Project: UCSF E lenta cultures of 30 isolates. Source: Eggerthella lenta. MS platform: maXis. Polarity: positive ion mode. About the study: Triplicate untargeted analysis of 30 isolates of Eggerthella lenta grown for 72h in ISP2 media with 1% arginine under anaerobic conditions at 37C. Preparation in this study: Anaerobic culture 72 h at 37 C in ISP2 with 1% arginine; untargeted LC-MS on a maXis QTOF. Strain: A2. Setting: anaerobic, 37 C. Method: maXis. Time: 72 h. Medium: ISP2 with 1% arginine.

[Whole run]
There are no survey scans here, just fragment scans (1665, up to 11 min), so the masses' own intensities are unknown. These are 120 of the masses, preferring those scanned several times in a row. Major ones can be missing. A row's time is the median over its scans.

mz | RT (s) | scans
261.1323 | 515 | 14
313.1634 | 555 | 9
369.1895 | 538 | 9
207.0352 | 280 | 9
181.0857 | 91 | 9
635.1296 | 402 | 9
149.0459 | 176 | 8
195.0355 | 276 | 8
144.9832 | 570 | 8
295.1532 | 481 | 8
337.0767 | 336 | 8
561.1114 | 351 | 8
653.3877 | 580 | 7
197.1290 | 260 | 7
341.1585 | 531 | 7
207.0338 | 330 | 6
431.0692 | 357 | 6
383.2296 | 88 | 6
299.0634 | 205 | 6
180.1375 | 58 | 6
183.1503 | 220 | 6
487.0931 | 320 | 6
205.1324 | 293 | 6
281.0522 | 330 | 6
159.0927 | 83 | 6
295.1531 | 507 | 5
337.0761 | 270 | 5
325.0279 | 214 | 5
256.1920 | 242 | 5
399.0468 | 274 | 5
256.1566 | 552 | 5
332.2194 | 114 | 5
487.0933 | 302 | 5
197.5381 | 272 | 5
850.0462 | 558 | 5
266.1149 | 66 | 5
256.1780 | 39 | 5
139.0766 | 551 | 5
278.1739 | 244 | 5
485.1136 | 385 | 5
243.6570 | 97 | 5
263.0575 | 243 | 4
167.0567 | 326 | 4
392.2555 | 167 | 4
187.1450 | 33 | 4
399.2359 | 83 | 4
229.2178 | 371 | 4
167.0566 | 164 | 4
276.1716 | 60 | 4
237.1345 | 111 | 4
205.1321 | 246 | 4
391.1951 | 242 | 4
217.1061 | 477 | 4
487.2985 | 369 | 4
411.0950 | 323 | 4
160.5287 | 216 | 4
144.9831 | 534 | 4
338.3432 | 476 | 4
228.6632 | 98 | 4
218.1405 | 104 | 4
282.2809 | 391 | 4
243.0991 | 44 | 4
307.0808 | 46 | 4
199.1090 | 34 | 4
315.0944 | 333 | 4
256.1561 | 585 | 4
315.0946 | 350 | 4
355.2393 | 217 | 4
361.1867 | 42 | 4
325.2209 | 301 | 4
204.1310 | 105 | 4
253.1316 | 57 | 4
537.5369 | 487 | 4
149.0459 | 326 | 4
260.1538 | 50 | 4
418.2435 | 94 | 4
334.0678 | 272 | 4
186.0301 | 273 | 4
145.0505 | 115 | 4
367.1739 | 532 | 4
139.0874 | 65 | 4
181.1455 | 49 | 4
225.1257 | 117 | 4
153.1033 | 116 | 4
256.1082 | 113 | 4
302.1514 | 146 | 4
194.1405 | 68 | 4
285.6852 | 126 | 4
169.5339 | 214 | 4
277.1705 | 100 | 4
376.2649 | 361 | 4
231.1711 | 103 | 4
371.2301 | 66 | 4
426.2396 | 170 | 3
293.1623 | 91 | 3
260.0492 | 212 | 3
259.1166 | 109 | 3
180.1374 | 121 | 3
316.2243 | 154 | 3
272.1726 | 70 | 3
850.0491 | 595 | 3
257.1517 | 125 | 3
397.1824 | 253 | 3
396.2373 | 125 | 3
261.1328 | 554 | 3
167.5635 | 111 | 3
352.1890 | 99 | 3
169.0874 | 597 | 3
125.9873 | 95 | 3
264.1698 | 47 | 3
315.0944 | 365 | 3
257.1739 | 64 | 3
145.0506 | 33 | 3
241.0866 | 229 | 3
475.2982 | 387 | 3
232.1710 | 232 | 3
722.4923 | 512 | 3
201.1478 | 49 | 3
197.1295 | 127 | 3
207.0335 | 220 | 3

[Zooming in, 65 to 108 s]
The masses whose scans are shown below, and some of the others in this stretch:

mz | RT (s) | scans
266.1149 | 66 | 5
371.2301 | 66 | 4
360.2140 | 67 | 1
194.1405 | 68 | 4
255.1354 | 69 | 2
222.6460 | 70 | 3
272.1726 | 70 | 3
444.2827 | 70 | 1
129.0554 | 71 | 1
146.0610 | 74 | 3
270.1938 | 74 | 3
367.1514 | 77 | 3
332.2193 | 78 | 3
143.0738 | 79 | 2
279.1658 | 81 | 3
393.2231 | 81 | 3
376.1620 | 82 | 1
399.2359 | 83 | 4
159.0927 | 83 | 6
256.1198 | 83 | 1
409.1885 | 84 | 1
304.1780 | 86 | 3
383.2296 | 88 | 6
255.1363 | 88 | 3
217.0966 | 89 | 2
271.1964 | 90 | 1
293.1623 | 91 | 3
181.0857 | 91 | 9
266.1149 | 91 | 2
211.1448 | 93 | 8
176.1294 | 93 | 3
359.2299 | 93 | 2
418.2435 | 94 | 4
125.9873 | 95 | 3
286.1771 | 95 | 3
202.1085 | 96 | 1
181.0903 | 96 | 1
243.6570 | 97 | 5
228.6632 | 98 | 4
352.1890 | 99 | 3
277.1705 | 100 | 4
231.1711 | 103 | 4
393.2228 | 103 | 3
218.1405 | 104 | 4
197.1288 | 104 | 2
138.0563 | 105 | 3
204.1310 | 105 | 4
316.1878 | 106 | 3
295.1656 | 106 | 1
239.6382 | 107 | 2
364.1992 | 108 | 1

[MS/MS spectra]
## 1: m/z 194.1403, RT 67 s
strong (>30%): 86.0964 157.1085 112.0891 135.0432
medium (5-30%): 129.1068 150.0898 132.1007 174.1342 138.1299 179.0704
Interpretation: Ion formula probably C8H20NO4+. A better scan would help confirm this.

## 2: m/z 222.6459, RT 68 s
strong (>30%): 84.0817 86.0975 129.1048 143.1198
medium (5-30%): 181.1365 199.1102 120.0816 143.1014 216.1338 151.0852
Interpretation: No formula scored well. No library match.

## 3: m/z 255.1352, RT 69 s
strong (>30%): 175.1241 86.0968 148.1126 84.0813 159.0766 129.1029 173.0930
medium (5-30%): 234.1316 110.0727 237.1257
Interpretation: Ion formula probably C12H19N2O4+.
Annotated peaks:
  84.0813 C5H10N+
  86.0968 C5H12N+
  129.1029 C6H13N2O+
  148.1126 C10H14N+
  159.0766 C6H11N2O3+
  173.0930 C7H13N2O3+
  175.1241 C11H15N2+

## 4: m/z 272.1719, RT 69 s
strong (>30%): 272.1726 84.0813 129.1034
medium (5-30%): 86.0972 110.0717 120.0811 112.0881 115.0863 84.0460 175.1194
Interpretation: Ion C11H22N5O3+, likely [M+H]+ of C11H21N5O3; structure open. Likely class: Carboxylic acids and derivatives.
Annotated peaks:
  84.0813 C5H10N+
  86.0972 C5H12N+
  110.0717 C5H8N3+
  115.0863 C5H11N2O+
  120.0811 C8H10N+
  129.1034 C6H13N2O+
  175.1194 C6H15N4O2+
  272.1726 C11H22N5O3+ (precursor)

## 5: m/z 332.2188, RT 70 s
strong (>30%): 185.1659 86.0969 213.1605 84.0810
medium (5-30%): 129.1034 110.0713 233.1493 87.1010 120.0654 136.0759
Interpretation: Ion C15H30N3O5+, likely [M+H]+ of C15H29N3O5; structure open.
Chance of each structure for C15H29N3O5 [M+H]+:
  Ile-Val-Thr, CCC(C)C(N)C(=O)NC(C(=O)NC(C(=O)O)C(C)O)C(C)C (0.17)
  Leu-Val-Thr, CC(C)CC(N)C(=O)NC(C(=O)NC(C(=O)O)C(C)O)C(C)C (0.08)
  Val-Ile-Thr, CCC(C)C(NC(=O)C(N)C(C)C)C(=O)NC(C(=O)O)C(C)O (0.05)
  Val-Leu-Thr, CC(C)CC(NC(=O)C(N)C(C)C)C(=O)NC(C(=O)O)C(C)O (0.04)
  none of these (0.66)
Annotated peaks:
  84.0810 C5H10N+
  86.0969 C5H12N+
  110.0713 C5H8N3+
  120.0654 C4H10NO3+
  129.1034 C6H13N2O+
  136.0759 C8H10NO+
  185.1659 C10H21N2O+
  213.1605 C11H21N2O2+
  233.1493 C10H21N2O4+

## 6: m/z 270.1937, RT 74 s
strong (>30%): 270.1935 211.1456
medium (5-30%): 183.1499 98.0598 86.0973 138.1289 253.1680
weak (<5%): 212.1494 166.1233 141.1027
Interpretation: Ion C12H24N5O2+, likely [M+H]+ of C12H23N5O2; structure open. Likely class: Carboxylic acids and derivatives.
Chance of each structure for C12H23N5O2 [M+H]+:
  cyclo(L-Leu-Arg), CC(C)CC1NC(=O)C(CCCNC(=N)N)NC1=O (0.44)
  CCC(C)C1NC(=O)C(CCCNC(=N)N)NC1=O (in silico) (0.07)
  none of these (0.49)
Annotated peaks:
  86.0973 C5H12N+
  98.0598 C5H8NO+
  138.1289 C9H16N+
  141.1027 C7H13N2O+
  166.1233 C10H16NO+
  183.1499 C10H19N2O+
  211.1456 C11H19N2O2+
  270.1935 C12H24N5O2+ (precursor)

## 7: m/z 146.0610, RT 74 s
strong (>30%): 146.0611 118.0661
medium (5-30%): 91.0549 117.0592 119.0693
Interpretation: Ion formula C9H8NO+; adduct and structure open.
Annotated peaks:
  91.0549 C7H7+
  118.0661 C8H8N+
  146.0611 C9H8NO+ (precursor)

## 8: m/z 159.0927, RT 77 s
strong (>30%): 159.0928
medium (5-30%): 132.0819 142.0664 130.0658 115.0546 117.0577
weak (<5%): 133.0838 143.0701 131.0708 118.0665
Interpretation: Ion C10H11N2+, likely [M+H]+ of C10H10N2; structure open. Likely class: Indoles and derivatives.
Chance of each structure for C10H10N2 [M+H]+:
  1,2,3,4-tetrahydropyrrolo[2,3-b]indole, c1ccc2c3c([nH]c2c1)NCC3 (0.39)
  3-(aziridin-2-yl)-1H-indole, c1ccc2c(C3CN3)c[nH]c2c1 (0.10)
  2-(1H-indol-3-yl)ethanimine, N=CCc1c[nH]c2ccccc12 (0.06)
  none of these (0.45)
Annotated peaks:
  115.0546 C9H7+
  117.0577 C8H7N+•
  130.0658 C9H8N+
  132.0819 C9H10N+
  142.0664 C10H8N+
  159.0928 C10H11N2+ (precursor)

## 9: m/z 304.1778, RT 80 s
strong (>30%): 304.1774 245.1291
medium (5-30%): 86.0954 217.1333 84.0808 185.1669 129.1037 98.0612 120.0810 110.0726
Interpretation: Tentatively N=C(N)NCCCC1NC(=O)C(Cc2ccccc2)NC1=O or a related isomer (C15H21N5O2, [M+H]+).
Annotated peaks:
  84.0808 C5H10N+
  98.0612 C5H8NO+
  120.0810 C8H10N+
  217.1333 C13H17N2O+
  245.1291 C14H17N2O2+
  304.1774 C15H22N5O2+ (precursor)

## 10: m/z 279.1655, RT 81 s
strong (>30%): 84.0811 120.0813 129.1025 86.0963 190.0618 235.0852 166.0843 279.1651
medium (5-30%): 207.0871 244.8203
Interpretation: Fragments with one fitting formula: 120.0813 C8H10N+, 86.0963 C5H12N+, 84.0811 C5H10N+. No formula scored well. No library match.

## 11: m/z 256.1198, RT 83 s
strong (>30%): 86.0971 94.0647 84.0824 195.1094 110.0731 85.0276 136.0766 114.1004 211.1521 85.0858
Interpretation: Ion formula probably C12H18NO5+. A better scan would help confirm this.

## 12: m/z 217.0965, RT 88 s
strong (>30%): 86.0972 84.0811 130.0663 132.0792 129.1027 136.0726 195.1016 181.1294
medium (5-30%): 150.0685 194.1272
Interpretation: Ion formula probably C10H14N2NaO2+. This ion alone may not settle the call.

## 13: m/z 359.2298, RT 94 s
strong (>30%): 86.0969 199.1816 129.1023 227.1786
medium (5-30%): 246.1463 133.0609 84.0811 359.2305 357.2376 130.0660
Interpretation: Ion formula probably C16H31N4O5+.
Chance of each structure for C16H30N4O5 [M+H]+:
  Ile-Ile-Asn, CCC(C)C(N)C(=O)NC(C(=O)NC(CC(N)=O)C(=O)O)C(C)CC (0.12)
  Ile-Leu-Asn, CCC(C)C(N)C(=O)NC(CC(C)C)C(=O)NC(CC(N)=O)C(=O)O (0.10)
  Leu-Ile-Asn, CCC(C)C(NC(=O)C(N)CC(C)C)C(=O)NC(CC(N)=O)C(=O)O (0.09)
  none of these (0.69)
Annotated peaks:
  84.0811 C5H10N+
  86.0969 C5H12N+
  129.1023 C6H13N2O+
  130.0660 C9H8N+
  133.0609 C4H9N2O3+
  199.1816 C11H23N2O+
  246.1463 C10H20N3O4+
  359.2305 C16H31N4O5+ (precursor)

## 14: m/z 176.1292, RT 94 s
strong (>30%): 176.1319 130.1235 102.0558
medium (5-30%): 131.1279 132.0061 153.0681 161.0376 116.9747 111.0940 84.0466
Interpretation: Mass differences fit CH2O2 to 130.1235. Fragments with one fitting formula: 130.1235 C7H16NO+, 102.0558 C4H8NO2+. Candidate ion formulas, none certain: C8H18NO3+, score 0.17. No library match.

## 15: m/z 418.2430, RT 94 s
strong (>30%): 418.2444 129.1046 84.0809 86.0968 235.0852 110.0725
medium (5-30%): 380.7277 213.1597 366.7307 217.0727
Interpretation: Ion formula probably C20H36NO8+. The call may need more than this one scan.

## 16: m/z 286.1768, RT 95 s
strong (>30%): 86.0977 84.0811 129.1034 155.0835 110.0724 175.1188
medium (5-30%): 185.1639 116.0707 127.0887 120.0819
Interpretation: Ion formula probably C13H24N3O4+. A better scan would help confirm this.

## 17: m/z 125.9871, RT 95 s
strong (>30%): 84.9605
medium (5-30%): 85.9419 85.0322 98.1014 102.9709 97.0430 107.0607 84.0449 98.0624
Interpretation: Reads as inorganic or metal-containing ion. A better scan would help confirm this.

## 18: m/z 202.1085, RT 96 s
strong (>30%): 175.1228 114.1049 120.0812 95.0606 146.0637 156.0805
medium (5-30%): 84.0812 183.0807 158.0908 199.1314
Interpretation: Fragments with one fitting formula: 156.0805 C11H10N+, 95.0606 C5H7N2+, 84.0812 C5H10N+. No formula scored well. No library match.

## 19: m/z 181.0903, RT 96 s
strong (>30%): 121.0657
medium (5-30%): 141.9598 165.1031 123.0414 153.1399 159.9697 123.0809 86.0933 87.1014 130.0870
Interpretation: No formula scored well. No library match.

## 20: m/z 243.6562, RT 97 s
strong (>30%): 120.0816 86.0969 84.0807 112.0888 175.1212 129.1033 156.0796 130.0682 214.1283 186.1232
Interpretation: No formula scored well. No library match.

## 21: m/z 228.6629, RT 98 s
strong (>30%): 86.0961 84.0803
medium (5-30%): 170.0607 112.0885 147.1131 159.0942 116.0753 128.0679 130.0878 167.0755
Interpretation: No formula scored well. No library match.

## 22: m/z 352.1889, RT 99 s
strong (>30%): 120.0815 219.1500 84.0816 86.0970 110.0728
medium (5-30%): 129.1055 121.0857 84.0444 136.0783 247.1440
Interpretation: Ion formula probably C17H26N3O5+. A better scan would help confirm this.
Chance of each structure for C17H25N3O5 [M+H]+:
  Tyr-Leu-Gly, CC(C)CC(NC(=O)C(N)Cc1ccc(O)cc1)C(=O)NCC(=O)O (0.07)
  Tyr-Ile-Gly, CCC(C)C(NC(=O)C(N)Cc1ccc(O)cc1)C(=O)NCC(=O)O (0.05)
  Tyr-Ala-Val, CC(NC(=O)C(N)Cc1ccc(O)cc1)C(=O)NC(C(=O)O)C(C)C (0.04)
  none of these (0.84)
Annotated peaks:
  84.0444 C4H6NO+
  84.0816 C5H10N+
  86.0970 C5H12N+
  120.0815 C8H10N+
  219.1500 C13H19N2O+
  247.1440 C14H19N2O2+

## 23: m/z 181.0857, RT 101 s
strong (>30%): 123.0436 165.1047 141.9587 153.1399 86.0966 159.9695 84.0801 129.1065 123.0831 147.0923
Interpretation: No formula scored well. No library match.

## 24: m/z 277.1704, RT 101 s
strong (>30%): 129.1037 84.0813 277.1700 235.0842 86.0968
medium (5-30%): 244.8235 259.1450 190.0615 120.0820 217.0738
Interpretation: Fragments with one fitting formula: 120.0820 C8H10N+, 86.0968 C5H12N+, 84.0813 C5H10N+. No formula scored well. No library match.

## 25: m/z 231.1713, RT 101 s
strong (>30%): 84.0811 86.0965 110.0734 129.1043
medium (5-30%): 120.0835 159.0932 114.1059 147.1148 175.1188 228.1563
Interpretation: Ion formula probably C11H23N2O3+. Some main peaks are unassigned, so the spectrum may be mixed.

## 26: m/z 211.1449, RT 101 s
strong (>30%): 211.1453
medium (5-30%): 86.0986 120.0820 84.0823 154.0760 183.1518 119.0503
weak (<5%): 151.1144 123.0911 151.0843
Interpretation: Ion formula probably C11H19N2O2+.

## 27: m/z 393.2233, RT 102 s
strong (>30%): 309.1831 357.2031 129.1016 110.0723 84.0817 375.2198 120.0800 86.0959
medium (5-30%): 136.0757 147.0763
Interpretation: Ion formula probably C17H33N2O8+. A better scan would help confirm this.
Annotated peaks:
  84.0817 C5H10N+
  86.0959 C5H12N+
  120.0800 C8H10N+
  129.1016 C6H13N2O+
  136.0757 C8H10NO+
  147.0763 C5H11N2O3+
  309.1831 C16H25N2O4+
  357.2031 C17H29N2O6+

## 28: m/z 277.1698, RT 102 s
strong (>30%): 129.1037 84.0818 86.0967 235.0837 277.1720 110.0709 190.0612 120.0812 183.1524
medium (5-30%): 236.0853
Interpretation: Fragments with one fitting formula: 120.0812 C8H10N+, 86.0967 C5H12N+, 84.0818 C5H10N+. No formula scored well. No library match.

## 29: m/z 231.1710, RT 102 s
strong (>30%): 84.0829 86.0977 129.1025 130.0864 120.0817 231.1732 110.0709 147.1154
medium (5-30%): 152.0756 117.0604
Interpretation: Ion formula probably C11H23N2O3+. Some main peaks are unassigned, so the spectrum may be mixed.

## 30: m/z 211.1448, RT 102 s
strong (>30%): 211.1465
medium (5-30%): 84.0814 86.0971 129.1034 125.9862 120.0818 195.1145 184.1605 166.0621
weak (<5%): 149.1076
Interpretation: Mass differences fit C3H9NO2 to 120.0818. Fragments with one fitting formula: 149.1076 C9H13N2+, 129.1034 C6H13N2O+, 120.0818 C8H10N+, 86.0971 C5H12N+, 84.0814 C5H10N+. Candidate ion formulas, none certain: C11H19N2O2+, score 0.26. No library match.

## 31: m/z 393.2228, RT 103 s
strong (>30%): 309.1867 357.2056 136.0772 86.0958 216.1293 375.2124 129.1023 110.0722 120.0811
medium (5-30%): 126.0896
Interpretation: Ion formula probably C17H33N2O8+. A better scan would help confirm this.

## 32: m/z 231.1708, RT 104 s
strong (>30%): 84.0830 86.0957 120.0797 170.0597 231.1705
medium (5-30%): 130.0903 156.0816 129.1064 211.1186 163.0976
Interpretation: Ion formula probably C11H23N2O3+. Some main peaks are unassigned, so the spectrum may be mixed.

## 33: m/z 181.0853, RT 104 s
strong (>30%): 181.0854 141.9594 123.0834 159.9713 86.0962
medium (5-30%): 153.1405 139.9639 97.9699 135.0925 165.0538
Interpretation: No formula scored well. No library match.

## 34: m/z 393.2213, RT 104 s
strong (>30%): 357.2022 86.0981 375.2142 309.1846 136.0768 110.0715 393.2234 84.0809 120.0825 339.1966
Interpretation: Ion formula probably C17H33N2O8+. A better scan would help confirm this.

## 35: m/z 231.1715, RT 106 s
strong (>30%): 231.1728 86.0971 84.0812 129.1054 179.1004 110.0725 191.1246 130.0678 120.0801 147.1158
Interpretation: Fragments with one fitting formula: 86.0971 C5H12N+, 84.0812 C5H10N+. No formula scored well. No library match.

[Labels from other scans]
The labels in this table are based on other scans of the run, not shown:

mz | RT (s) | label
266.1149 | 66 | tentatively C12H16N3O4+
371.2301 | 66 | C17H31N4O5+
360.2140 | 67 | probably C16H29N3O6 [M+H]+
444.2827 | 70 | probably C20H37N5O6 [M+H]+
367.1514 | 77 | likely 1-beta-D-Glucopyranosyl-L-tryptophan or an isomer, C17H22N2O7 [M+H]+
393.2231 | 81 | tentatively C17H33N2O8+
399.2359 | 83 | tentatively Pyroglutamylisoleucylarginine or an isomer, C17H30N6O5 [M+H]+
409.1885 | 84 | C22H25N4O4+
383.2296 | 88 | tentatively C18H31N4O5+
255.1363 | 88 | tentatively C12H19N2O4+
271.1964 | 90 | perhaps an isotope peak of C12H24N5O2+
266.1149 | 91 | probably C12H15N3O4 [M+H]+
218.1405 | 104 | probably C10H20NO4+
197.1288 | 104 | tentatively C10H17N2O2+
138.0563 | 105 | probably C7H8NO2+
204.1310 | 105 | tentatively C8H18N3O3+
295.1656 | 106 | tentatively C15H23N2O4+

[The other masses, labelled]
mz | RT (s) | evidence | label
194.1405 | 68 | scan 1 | tentatively C8H20NO4+
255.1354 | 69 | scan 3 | tentatively C12H19N2O4+
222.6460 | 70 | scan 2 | not assigned
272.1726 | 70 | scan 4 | probably C11H21N5O3 [M+H]+
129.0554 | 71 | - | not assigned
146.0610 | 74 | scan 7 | C9H8NO+
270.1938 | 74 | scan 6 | probably C12H23N5O2 [M+H]+
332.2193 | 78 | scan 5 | probably C15H29N3O5 [M+H]+
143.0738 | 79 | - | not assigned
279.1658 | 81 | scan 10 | not assigned
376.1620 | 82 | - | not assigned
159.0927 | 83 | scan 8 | probably C10H10N2 [M+H]+
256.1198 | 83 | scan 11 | tentatively C12H18NO5+
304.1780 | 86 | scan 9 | tentatively N=C(N)NCCCC1NC(=O)C(Cc2ccccc2)NC1=O or an isomer, C15H21N5O2 [M+H]+
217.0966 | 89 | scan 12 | tentatively C10H14N2NaO2+
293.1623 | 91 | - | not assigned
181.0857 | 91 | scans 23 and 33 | not assigned
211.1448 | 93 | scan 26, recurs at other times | tentatively C11H19N2O2+ (perhaps background, or a peak's tail)
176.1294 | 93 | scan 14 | not assigned
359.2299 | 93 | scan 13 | tentatively C16H31N4O5+
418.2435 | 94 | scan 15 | tentatively C20H36NO8+
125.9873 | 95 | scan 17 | probably an inorganic or metal-containing ion
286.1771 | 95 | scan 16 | tentatively C13H24N3O4+
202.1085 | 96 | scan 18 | not assigned
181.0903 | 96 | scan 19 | not assigned
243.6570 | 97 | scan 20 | not assigned
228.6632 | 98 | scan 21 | not assigned
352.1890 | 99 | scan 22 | tentatively C17H26N3O5+
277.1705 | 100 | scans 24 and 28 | not assigned
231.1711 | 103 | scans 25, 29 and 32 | tentatively C11H23N2O3+ (the spectrum may be mixed)
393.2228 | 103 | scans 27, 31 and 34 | tentatively C17H33N2O8+
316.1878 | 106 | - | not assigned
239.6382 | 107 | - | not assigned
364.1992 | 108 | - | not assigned